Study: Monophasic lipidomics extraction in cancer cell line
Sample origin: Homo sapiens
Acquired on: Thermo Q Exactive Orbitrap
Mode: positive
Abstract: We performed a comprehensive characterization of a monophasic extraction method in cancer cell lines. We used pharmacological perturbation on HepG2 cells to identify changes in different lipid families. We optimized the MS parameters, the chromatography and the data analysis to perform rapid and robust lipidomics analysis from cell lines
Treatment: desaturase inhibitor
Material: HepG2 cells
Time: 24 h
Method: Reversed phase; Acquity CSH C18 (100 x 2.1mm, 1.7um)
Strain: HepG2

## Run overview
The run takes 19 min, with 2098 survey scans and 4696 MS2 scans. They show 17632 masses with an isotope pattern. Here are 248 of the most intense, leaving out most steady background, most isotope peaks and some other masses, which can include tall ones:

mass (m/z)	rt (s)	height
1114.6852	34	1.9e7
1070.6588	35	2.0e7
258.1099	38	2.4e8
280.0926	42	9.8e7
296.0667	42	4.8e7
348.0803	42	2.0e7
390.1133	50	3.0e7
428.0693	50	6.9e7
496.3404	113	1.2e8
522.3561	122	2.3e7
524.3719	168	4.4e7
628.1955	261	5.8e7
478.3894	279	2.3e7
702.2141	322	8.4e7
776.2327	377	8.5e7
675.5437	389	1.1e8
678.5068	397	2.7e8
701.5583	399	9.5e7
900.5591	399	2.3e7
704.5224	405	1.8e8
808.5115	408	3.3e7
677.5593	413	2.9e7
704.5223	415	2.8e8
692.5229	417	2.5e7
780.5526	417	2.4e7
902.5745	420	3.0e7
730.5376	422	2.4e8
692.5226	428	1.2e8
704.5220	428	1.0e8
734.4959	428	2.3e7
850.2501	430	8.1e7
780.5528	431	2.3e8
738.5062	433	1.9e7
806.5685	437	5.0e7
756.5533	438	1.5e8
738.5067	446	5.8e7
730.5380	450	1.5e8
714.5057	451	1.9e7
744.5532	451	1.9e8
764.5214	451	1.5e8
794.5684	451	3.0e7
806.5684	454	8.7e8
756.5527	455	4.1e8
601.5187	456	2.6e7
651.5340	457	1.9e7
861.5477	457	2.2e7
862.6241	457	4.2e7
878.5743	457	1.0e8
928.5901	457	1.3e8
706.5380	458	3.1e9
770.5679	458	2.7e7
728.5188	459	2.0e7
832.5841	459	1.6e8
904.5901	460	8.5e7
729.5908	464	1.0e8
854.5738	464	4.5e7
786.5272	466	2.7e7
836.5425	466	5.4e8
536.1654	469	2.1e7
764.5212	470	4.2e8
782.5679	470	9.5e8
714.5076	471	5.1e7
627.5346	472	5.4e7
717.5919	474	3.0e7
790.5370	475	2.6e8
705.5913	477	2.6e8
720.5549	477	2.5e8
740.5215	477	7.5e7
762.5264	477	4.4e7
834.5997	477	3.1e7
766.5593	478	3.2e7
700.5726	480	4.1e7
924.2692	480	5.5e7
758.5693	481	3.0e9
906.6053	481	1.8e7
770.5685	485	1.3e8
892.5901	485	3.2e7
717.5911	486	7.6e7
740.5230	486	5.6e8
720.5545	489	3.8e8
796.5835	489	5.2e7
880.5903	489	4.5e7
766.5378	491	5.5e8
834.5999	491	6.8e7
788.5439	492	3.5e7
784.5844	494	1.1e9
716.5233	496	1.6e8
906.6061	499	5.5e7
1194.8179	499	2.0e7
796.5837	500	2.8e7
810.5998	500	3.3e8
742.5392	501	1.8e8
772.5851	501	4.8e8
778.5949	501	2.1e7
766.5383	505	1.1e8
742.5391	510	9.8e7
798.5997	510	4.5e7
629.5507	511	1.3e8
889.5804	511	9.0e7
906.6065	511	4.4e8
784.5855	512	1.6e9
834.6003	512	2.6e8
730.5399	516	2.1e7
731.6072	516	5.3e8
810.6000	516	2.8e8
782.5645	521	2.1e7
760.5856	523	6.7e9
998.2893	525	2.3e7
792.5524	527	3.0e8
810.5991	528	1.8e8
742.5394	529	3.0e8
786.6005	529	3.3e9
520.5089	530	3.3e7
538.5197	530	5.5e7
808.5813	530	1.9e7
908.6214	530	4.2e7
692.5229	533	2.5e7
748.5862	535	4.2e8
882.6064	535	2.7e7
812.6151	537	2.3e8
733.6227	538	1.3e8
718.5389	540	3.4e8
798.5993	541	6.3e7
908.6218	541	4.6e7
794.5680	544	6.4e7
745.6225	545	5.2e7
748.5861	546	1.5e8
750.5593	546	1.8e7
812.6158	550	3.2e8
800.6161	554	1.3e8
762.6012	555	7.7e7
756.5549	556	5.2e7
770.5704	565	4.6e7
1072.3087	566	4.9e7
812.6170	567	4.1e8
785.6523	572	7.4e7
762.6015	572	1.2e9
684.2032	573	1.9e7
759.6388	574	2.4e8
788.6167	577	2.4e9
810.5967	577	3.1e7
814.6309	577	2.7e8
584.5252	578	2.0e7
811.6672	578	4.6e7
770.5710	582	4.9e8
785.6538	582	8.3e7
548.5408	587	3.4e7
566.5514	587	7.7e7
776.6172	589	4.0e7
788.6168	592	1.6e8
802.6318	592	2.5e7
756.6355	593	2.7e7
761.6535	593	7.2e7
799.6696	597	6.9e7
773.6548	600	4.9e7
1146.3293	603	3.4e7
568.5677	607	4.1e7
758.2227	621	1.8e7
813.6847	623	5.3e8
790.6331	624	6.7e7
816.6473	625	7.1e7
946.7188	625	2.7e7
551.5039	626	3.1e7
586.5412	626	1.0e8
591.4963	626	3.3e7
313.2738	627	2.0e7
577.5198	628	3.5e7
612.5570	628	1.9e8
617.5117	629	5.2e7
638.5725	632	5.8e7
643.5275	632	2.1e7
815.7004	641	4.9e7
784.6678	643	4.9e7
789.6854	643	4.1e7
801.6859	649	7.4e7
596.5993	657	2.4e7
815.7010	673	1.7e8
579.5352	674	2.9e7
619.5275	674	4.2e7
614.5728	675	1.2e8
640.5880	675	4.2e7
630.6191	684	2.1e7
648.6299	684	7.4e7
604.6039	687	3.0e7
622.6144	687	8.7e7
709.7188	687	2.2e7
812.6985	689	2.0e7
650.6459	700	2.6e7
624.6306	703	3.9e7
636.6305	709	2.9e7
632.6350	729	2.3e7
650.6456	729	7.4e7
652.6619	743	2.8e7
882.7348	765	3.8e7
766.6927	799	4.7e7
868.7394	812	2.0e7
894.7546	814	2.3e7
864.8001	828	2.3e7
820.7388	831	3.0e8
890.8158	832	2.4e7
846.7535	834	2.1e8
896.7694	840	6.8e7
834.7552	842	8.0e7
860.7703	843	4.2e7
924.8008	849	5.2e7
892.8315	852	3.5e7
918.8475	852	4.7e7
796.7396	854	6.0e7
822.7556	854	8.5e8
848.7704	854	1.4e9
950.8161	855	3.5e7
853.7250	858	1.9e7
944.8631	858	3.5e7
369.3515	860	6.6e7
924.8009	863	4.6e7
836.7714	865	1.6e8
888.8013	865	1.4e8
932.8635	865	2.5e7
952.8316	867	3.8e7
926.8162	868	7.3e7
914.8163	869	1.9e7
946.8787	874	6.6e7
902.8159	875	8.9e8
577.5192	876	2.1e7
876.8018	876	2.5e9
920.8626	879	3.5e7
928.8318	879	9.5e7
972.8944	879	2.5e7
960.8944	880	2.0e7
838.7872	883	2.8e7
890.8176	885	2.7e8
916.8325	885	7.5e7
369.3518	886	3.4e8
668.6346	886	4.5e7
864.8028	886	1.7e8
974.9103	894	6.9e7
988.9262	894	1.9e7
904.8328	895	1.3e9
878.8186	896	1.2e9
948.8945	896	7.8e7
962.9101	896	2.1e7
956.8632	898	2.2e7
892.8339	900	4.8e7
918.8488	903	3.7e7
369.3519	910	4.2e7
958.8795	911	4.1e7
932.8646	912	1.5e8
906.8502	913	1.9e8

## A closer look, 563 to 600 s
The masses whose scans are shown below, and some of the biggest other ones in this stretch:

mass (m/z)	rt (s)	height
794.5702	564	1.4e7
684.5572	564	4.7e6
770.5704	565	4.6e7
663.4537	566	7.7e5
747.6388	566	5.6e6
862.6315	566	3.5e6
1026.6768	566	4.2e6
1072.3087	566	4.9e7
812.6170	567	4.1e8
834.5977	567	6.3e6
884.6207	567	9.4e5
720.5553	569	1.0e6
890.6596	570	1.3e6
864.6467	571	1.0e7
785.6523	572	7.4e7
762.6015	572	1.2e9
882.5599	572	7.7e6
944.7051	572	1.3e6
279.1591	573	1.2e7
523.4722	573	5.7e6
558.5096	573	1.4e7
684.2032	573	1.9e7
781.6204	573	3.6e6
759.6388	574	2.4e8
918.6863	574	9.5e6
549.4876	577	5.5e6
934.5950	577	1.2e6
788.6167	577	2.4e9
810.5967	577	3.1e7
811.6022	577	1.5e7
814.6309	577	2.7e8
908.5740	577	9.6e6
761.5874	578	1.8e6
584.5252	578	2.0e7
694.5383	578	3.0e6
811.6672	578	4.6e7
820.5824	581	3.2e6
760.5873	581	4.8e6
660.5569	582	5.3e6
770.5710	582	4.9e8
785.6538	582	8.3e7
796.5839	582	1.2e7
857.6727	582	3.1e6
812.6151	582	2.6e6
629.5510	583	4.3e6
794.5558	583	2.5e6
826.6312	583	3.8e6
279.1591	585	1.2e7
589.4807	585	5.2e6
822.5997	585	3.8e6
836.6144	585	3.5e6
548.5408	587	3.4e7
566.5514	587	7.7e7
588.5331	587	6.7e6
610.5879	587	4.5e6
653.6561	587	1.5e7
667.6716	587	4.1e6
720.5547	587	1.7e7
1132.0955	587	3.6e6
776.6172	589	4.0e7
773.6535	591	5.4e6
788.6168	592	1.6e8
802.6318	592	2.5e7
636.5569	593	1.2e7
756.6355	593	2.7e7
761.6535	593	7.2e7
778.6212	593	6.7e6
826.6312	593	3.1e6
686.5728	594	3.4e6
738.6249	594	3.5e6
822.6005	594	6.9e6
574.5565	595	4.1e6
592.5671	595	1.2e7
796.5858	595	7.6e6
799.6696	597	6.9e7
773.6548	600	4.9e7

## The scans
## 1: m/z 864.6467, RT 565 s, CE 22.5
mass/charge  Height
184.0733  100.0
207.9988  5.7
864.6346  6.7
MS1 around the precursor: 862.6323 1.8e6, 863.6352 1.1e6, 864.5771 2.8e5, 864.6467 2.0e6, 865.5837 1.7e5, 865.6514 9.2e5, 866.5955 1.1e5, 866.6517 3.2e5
phosphatidylcholine; PC 42:5; C50H90NO8P; [M+H]+. Sum composition; the individual chains are not resolved.

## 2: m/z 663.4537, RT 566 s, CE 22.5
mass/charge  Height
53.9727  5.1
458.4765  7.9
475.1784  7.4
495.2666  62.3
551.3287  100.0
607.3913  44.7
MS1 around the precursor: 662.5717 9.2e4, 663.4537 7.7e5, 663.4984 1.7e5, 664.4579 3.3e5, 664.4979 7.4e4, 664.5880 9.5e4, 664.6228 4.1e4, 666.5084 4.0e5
Fragments: 607.3913 C38H56O4P+, 551.3287 C34H48O4P+, 495.2666 C30H40O4P+. Likely Tris(2,4-di-tert-butylphenyl)phosphate, CC(C)(C)c1ccc(OP(=O)(Oc2ccc(C(C)(C)C)cc2C(C)(C)C)Oc2ccc(C(C)(C)C)cc2C(C)(C)C)c(C(C)(C)C)c1 (C42H63O4P, [M+H]+). Confidence 0.78. Likely class: Organic phosphoric acids and derivatives.
Ranked candidates for C42H63O4P [M+H]+:
Tris(2,4-di-tert-butylphenyl)phosphate, CC(C)(C)c1ccc(OP(=O)(Oc2ccc(C(C)(C)C)cc2C(C)(C)C)Oc2ccc(C(C)(C)C)cc2C(C)(C)C)c(C(C)(C)C)c1 78%
tris(3,5-ditert-butylphenyl) phosphate, CC(C)(C)c1cc(OP(=O)(Oc2cc(C(C)(C)C)cc(C(C)(C)C)c2)Oc2cc(C(C)(C)C)cc(C(C)(C)C)c2)cc(C(C)(C)C)c1 4%
none of these 18%

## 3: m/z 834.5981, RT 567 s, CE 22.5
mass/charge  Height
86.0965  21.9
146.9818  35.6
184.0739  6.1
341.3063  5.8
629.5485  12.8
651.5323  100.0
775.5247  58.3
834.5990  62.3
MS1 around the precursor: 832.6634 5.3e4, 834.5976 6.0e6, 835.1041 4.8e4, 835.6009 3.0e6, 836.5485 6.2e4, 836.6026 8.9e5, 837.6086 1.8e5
Likely the lipid PC 38:3 (C46H86NO8P, [M+Na]+). This ion alone may not settle the call. Confidence 0.83.

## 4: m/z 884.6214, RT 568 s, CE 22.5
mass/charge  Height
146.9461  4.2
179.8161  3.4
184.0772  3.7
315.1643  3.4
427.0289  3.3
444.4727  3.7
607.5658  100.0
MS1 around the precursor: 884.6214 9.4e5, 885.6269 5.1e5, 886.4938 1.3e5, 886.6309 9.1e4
C45H91NO13P+; most likely C45H87O13P as [M+NH4]+. No structure assigned. Confidence 0.81.

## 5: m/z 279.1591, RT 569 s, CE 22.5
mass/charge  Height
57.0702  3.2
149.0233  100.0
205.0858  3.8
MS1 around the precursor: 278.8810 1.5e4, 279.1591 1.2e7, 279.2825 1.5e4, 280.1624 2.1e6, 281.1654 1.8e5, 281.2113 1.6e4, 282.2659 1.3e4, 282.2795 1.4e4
C16H23O4+; most likely C16H22O4 as [M+H]+. No structure assigned. Confidence 0.77. Likely class: Benzene and substituted derivatives.
Ranked candidates for C16H22O4 [M+H]+:
Dibutyl phthalate, CCCCOC(=O)c1ccccc1C(=O)OCCCC 44%
Diisobutyl phthalate, CC(C)COC(=O)c1ccccc1C(=O)OCC(C)C 8%
Butyl isobutyl phthalate, CCCCOC(=O)c1ccccc1C(=O)OCC(C)C 7%
Octyl hydrogen phthalate, CCCCCCCCOC(=O)c1ccccc1C(=O)O 6%
none of these 35%

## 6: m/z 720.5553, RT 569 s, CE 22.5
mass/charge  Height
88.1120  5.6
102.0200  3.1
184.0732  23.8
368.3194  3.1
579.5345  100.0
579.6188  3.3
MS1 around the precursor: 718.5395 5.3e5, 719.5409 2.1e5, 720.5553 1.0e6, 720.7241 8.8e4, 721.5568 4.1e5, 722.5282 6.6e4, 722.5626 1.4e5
Ion formula probably C39H79NO8P+. Confidence 0.87.

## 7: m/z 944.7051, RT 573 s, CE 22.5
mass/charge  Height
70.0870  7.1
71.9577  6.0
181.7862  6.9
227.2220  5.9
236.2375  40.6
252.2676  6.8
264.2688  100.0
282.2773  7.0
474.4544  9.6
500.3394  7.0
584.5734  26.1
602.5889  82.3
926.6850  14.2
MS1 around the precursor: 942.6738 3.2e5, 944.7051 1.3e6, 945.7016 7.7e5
Fragments: 602.5889 C40H76NO2+, 474.4544 C28H60NO4+, 264.2688 C18H34N+, 236.2375 C16H30N+. A weak lead: Hex2Cer 40:2;O2, C52H97NO13, [M+H]+. Confidence 0.69.

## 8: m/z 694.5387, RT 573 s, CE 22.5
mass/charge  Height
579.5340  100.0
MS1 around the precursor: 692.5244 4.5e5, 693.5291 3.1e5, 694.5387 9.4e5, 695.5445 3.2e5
Ion formula probably C37H77NO8P+. This scan alone may not settle the call.

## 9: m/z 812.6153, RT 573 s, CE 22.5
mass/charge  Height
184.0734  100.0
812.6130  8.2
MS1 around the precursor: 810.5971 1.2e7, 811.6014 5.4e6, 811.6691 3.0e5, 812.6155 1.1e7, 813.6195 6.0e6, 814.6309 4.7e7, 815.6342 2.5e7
Comes out with scan 3, and the two masses fit one molecule, C46H86NO8P, as [M+Na]+ there and [M+H]+ here. So this ion is probably C46H87NO8P+.

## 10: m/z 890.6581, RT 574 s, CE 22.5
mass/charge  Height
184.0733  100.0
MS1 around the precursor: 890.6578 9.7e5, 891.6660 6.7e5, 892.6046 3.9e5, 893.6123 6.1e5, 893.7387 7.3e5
Likely the lipid PC 44:6 (C52H92NO8P, [M+H]+). This scan alone may not settle the call. Confidence 0.75.

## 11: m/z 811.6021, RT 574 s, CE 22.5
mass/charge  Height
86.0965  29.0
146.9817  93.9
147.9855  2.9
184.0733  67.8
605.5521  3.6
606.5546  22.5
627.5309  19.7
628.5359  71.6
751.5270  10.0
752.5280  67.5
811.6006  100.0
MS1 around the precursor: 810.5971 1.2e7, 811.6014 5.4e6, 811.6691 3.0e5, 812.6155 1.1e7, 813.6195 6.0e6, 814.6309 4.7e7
Ion formula probably C45H84N2O8P+. This ion alone may not settle the call. Confidence 0.61.

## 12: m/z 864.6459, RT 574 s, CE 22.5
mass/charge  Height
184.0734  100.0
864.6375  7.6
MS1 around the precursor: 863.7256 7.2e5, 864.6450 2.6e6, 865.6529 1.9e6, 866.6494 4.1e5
C50H91NO8P+; most likely C50H90NO8P as [M+H]+. No structure assigned. Confidence 0.83.

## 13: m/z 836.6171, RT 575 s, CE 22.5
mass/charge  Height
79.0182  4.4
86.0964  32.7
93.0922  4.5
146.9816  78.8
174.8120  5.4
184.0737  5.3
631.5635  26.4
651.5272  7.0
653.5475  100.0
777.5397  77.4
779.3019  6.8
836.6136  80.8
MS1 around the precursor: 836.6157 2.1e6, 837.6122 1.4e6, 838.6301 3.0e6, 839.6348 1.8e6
A weak lead: PC 38:2, C46H88NO8P, [M+Na]+. This ion alone may not settle the call. Confidence 0.69.

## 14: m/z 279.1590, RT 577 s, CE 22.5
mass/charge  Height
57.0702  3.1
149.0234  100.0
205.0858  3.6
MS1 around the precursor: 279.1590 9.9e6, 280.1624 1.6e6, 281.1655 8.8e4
C16H23O4+; most likely C16H22O4 as [M+H]+. No structure assigned. Confidence 0.72.
Ranked candidates for C16H22O4 [M+H]+:
Dibutyl phthalate, CCCCOC(=O)c1ccccc1C(=O)OCCCC 44%
Diisobutyl phthalate, CC(C)COC(=O)c1ccccc1C(=O)OCC(C)C 8%
Butyl isobutyl phthalate, CCCCOC(=O)c1ccccc1C(=O)OCC(C)C 7%
Octyl hydrogen phthalate, CCCCCCCCOC(=O)c1ccccc1C(=O)O 6%
none of these 35%

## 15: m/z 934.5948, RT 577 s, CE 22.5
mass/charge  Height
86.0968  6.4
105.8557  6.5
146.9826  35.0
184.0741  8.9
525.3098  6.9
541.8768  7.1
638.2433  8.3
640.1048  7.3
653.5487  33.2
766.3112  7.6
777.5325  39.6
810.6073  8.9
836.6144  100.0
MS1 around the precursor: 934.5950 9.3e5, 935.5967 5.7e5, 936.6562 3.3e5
Mass differences fit H3PO4 to 836.6144. By mass alone: 86.0968 C5H12N+.

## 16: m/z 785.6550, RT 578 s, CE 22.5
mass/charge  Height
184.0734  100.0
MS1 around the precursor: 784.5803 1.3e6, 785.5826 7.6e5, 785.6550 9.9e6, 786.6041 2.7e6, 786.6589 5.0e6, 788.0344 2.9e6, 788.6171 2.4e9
Likely the lipid SM 40:2;O2 (C45H89N2O6P, [M+H]+). Confidence 0.89.

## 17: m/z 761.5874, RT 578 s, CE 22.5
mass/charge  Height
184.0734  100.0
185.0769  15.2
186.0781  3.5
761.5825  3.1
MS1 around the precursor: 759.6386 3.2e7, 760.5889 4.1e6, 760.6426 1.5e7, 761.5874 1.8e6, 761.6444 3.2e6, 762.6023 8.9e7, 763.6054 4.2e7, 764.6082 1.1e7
Likely the lipid PC 34:1 (C42H82NO8P, [M+H]+). The selected precursor is its M+1 isotope peak. Confidence 0.83. The spectrum may be mixed.

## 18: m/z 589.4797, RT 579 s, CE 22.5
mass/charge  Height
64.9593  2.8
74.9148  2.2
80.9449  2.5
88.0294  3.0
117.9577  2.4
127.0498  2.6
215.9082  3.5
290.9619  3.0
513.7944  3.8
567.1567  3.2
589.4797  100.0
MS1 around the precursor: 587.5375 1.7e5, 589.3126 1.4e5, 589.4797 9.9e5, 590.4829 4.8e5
Composition C35H66NaO5+; not identified further. This ion alone may not settle the call.

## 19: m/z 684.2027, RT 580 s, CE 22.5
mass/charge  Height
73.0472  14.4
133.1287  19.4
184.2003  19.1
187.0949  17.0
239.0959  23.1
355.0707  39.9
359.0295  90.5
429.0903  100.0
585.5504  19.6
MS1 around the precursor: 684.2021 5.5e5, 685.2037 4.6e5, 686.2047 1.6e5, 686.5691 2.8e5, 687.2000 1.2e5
Reads as siloxane background ion. Confidence 0.95.

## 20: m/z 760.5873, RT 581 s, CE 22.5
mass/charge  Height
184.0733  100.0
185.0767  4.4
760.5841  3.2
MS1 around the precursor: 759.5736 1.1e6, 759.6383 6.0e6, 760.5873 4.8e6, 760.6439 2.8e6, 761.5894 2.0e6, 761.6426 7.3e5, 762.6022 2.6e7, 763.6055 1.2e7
Likely the lipid PC 34:1 (C42H82NO8P, [M+H]+). Confidence 0.89.

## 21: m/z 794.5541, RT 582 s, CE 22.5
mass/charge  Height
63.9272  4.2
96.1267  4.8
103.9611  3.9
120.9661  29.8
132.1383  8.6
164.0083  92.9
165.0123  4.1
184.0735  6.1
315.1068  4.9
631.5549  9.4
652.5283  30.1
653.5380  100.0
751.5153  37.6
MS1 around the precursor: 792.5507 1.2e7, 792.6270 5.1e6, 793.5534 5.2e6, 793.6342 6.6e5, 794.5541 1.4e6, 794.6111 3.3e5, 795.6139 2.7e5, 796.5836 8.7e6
Mass differences fit C2H8NO4P to 653.5380. By mass alone: 132.1383 C7H18NO+.

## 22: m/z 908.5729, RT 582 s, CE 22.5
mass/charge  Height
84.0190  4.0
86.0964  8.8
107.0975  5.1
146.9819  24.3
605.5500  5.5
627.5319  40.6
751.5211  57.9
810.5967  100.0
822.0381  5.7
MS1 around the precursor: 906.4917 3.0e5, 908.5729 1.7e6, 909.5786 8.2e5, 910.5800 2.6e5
Mass differences fit H3PO4 to 810.5967. By mass alone: 86.0964 C5H12N+.

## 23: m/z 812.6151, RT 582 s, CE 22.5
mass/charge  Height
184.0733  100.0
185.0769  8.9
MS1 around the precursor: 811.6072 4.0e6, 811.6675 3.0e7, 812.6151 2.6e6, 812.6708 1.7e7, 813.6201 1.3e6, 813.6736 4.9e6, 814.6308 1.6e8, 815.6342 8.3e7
Ion formula probably C46H87NO8P+. Confidence 0.68. The spectrum may be mixed.

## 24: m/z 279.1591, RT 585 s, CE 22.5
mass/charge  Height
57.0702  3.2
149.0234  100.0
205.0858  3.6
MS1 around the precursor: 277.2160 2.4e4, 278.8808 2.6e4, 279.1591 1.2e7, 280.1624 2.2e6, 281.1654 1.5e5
C16H23O4+; most likely C16H22O4 as [M+H]+. No structure assigned. Confidence 0.77.
Ranked candidates for C16H22O4 [M+H]+:
Dibutyl phthalate, CCCCOC(=O)c1ccccc1C(=O)OCCCC 44%
Diisobutyl phthalate, CC(C)COC(=O)c1ccccc1C(=O)OCC(C)C 9%
Butyl isobutyl phthalate, CCCCOC(=O)c1ccccc1C(=O)OCC(C)C 7%
Octyl hydrogen phthalate, CCCCCCCCOC(=O)c1ccccc1C(=O)O 6%
none of these 34%

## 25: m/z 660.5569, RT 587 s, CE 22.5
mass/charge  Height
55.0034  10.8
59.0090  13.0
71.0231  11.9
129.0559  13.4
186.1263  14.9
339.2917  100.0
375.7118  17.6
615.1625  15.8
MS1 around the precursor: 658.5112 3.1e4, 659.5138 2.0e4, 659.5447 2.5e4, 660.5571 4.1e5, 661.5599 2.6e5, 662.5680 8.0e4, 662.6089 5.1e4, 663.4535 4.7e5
Ion formula probably C41H74NO5+. Confidence 0.81. Likely class: Glycerolipids.

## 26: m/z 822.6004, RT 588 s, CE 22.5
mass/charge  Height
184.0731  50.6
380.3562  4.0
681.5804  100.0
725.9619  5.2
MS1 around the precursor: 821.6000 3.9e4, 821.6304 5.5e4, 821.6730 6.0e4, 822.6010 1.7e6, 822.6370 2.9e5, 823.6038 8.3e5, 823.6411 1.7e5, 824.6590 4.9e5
Ion formula probably C47H85NO8P+.

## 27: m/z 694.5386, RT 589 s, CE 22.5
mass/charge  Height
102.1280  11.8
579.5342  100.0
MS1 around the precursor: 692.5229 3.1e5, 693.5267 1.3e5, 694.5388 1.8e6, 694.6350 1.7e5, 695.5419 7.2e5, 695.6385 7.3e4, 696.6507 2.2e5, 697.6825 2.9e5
Ion formula probably C37H77NO8P+.

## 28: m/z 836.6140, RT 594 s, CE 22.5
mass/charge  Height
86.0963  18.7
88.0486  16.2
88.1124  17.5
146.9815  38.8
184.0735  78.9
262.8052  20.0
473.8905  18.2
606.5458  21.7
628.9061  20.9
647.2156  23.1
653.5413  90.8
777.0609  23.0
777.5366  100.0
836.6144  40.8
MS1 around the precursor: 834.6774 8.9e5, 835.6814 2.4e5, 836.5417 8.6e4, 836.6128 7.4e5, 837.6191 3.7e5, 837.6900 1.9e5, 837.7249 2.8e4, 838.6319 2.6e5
Assigned ions: 777.5366 C43H79NaO8P+, 146.9815 C2H5NaO4P+. Ion formula probably C46H88NNaO8P+. Confidence 0.65.

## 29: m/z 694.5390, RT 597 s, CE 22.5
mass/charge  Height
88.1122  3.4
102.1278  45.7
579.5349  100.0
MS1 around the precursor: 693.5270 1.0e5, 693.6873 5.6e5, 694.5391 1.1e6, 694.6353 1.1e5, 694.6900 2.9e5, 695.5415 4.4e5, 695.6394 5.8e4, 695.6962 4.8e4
Ion formula probably C37H77NO8P+.

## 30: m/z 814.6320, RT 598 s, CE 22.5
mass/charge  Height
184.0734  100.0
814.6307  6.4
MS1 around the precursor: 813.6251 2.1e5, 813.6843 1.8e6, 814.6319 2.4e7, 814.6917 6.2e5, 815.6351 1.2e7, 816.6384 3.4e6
C46H89NO8P+; most likely C46H88NO8P as [M+H]+. No structure assigned. Confidence 1.00.

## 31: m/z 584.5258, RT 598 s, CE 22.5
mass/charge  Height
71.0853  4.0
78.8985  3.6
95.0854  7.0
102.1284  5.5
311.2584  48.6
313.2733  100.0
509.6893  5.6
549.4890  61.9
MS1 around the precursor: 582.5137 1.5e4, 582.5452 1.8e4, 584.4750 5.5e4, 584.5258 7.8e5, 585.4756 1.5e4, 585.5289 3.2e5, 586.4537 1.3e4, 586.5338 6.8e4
Assigned ions: 549.4890 C35H65O4+, 313.2733 C19H37O3+, 311.2584 C19H35O3+. Level 3: DG 16:0_16:1 | C35H66O5 | [M+NH4]+. Chain lengths come from the fragments; sn-positions and double-bond positions are open.

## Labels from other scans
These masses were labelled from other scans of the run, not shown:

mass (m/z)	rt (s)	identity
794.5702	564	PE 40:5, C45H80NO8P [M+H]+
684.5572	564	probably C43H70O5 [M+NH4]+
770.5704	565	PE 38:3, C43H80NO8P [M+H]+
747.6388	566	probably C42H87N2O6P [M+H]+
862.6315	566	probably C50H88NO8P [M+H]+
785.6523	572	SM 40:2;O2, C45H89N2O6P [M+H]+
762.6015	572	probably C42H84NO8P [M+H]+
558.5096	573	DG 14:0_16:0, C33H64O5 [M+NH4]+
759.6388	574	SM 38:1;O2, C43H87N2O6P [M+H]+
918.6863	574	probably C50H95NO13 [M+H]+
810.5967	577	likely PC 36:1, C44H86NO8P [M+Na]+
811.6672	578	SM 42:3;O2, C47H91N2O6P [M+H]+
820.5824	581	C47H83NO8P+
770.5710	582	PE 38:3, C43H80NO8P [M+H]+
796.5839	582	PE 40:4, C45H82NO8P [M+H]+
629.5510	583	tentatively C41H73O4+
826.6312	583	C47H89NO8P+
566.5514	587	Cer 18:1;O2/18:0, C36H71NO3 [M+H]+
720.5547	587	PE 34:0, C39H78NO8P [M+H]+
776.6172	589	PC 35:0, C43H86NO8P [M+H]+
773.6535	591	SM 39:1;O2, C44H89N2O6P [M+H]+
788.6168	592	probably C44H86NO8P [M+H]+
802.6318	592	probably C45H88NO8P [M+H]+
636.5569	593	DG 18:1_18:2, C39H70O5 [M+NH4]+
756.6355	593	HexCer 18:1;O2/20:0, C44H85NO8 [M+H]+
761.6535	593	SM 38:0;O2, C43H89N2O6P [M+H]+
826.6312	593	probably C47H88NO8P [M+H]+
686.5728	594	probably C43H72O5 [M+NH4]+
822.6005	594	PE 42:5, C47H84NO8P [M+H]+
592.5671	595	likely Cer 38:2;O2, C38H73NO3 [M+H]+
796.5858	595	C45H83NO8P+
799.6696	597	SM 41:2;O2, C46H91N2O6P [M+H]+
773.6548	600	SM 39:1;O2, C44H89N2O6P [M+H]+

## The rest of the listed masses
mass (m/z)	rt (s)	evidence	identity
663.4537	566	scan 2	likely Tris(2,4-di-tert-butylphenyl)phosphate, C42H63O4P [M+H]+, usually a lab contaminant
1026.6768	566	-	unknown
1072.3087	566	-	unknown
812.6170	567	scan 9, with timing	probably [M+H]+ of the molecule that gives 834.5977 (likely PC 38:3)
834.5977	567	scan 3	likely PC 38:3, C46H86NO8P [M+Na]+
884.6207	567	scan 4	probably C45H87O13P [M+NH4]+
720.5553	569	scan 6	tentatively C39H79NO8P+
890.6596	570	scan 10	likely PC 44:6, C52H92NO8P [M+H]+
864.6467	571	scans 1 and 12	PC 42:5, C50H90NO8P [M+H]+
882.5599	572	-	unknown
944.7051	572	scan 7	tentatively Hex2Cer 40:2;O2, C52H97NO13 [M+H]+
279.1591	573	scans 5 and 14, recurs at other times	probably C16H22O4 [M+H]+ (perhaps background, or a peak's tail)
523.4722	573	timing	probably [M+H-H2O]+ of the molecule that gives 558.5096 (DG 14:0_16:0)
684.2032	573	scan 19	probably a siloxane background ion
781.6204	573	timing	probably [M+Na]+ of the molecule that gives 759.6388 (SM 38:1;O2)
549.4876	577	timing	probably [M+H-H2O]+ of the molecule that gives 584.5252 (DG 16:0_16:1)
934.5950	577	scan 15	unknown
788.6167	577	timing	probably [M+H]+ of the molecule that gives 810.5967 (likely PC 36:1)
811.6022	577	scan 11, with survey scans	probably an isotope peak of 810.5967, and not the ion that its scan alone suggests
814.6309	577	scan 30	probably C46H88NO8P [M+H]+
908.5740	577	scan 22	unknown
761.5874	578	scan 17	perhaps an isotope peak of C42H83NO8P+
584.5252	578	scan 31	DG 16:0_16:1, C35H66O5 [M+NH4]+
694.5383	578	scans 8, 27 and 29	tentatively C37H77NO8P+
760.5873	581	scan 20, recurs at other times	likely PC 34:1, C42H82NO8P [M+H]+ (perhaps background, or a peak's tail)
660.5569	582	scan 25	tentatively C41H74NO5+
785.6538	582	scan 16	likely SM 40:2;O2, C45H89N2O6P [M+H]+
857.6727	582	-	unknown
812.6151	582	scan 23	tentatively C46H87NO8P+ (the spectrum may be mixed)
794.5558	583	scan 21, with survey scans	probably an isotope peak of 792.5508
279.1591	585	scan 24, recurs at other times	probably C16H22O4 [M+H]+ (perhaps background, or a peak's tail)
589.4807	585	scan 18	probably C35H66NaO5+
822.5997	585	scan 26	tentatively C47H85NO8P+
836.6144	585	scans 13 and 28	tentatively PC 38:2, C46H88NO8P [M+Na]+
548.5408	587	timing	probably [M+H-H2O]+ of the molecule that gives 566.5514 (Cer 18:1;O2/18:0)
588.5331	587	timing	probably [M+Na]+ of the molecule that gives 566.5514 (Cer 18:1;O2/18:0)
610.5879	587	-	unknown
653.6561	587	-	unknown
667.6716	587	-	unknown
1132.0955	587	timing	probably [2M+H]+ of the molecule that gives 566.5514 (Cer 18:1;O2/18:0)
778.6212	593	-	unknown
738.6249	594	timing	probably [M+H-H2O]+ of the molecule that gives 756.6355 (HexCer 18:1;O2/20:0)
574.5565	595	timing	probably [M+H-H2O]+ of the molecule that gives 592.5671 (likely Cer 38:2;O2)

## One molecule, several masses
- At 567 s, 2 masses probably come from one molecule, likely PC 38:3 (C46H86NO8P): 834.5977 [M+Na]+ and 812.6170 [M+H]+.
- At 573 s, 2 masses probably come from one molecule, DG 14:0_16:0 (C33H64O5): 558.5096 [M+NH4]+ and 523.4722 [M+H-H2O]+.
- At 574 s, 2 masses probably come from one molecule, SM 38:1;O2 (C43H87N2O6P): 759.6388 [M+H]+ and 781.6204 [M+Na]+.
- At 577 s, 2 masses probably come from one molecule, likely PC 36:1 (C44H86NO8P): 810.5967 [M+Na]+ and 788.6167 [M+H]+.
- At 578 s, 2 masses probably come from one molecule, DG 16:0_16:1 (C35H66O5): 584.5252 [M+NH4]+ and 549.4876 [M+H-H2O]+.
- At 587 s, 4 masses probably come from one molecule, Cer 18:1;O2/18:0 (C36H71NO3): 566.5514 [M+H]+, 588.5331 [M+Na]+, 548.5408 [M+H-H2O]+ and 1132.0955 [2M+H]+.
- At 593 s, 2 masses probably come from one molecule, HexCer 18:1;O2/20:0 (C44H85NO8): 756.6355 [M+H]+ and 738.6249 [M+H-H2O]+.
- At 595 s, 2 masses probably come from one molecule, likely Cer 38:2;O2 (C38H73NO3): 592.5671 [M+H]+ and 574.5565 [M+H-H2O]+.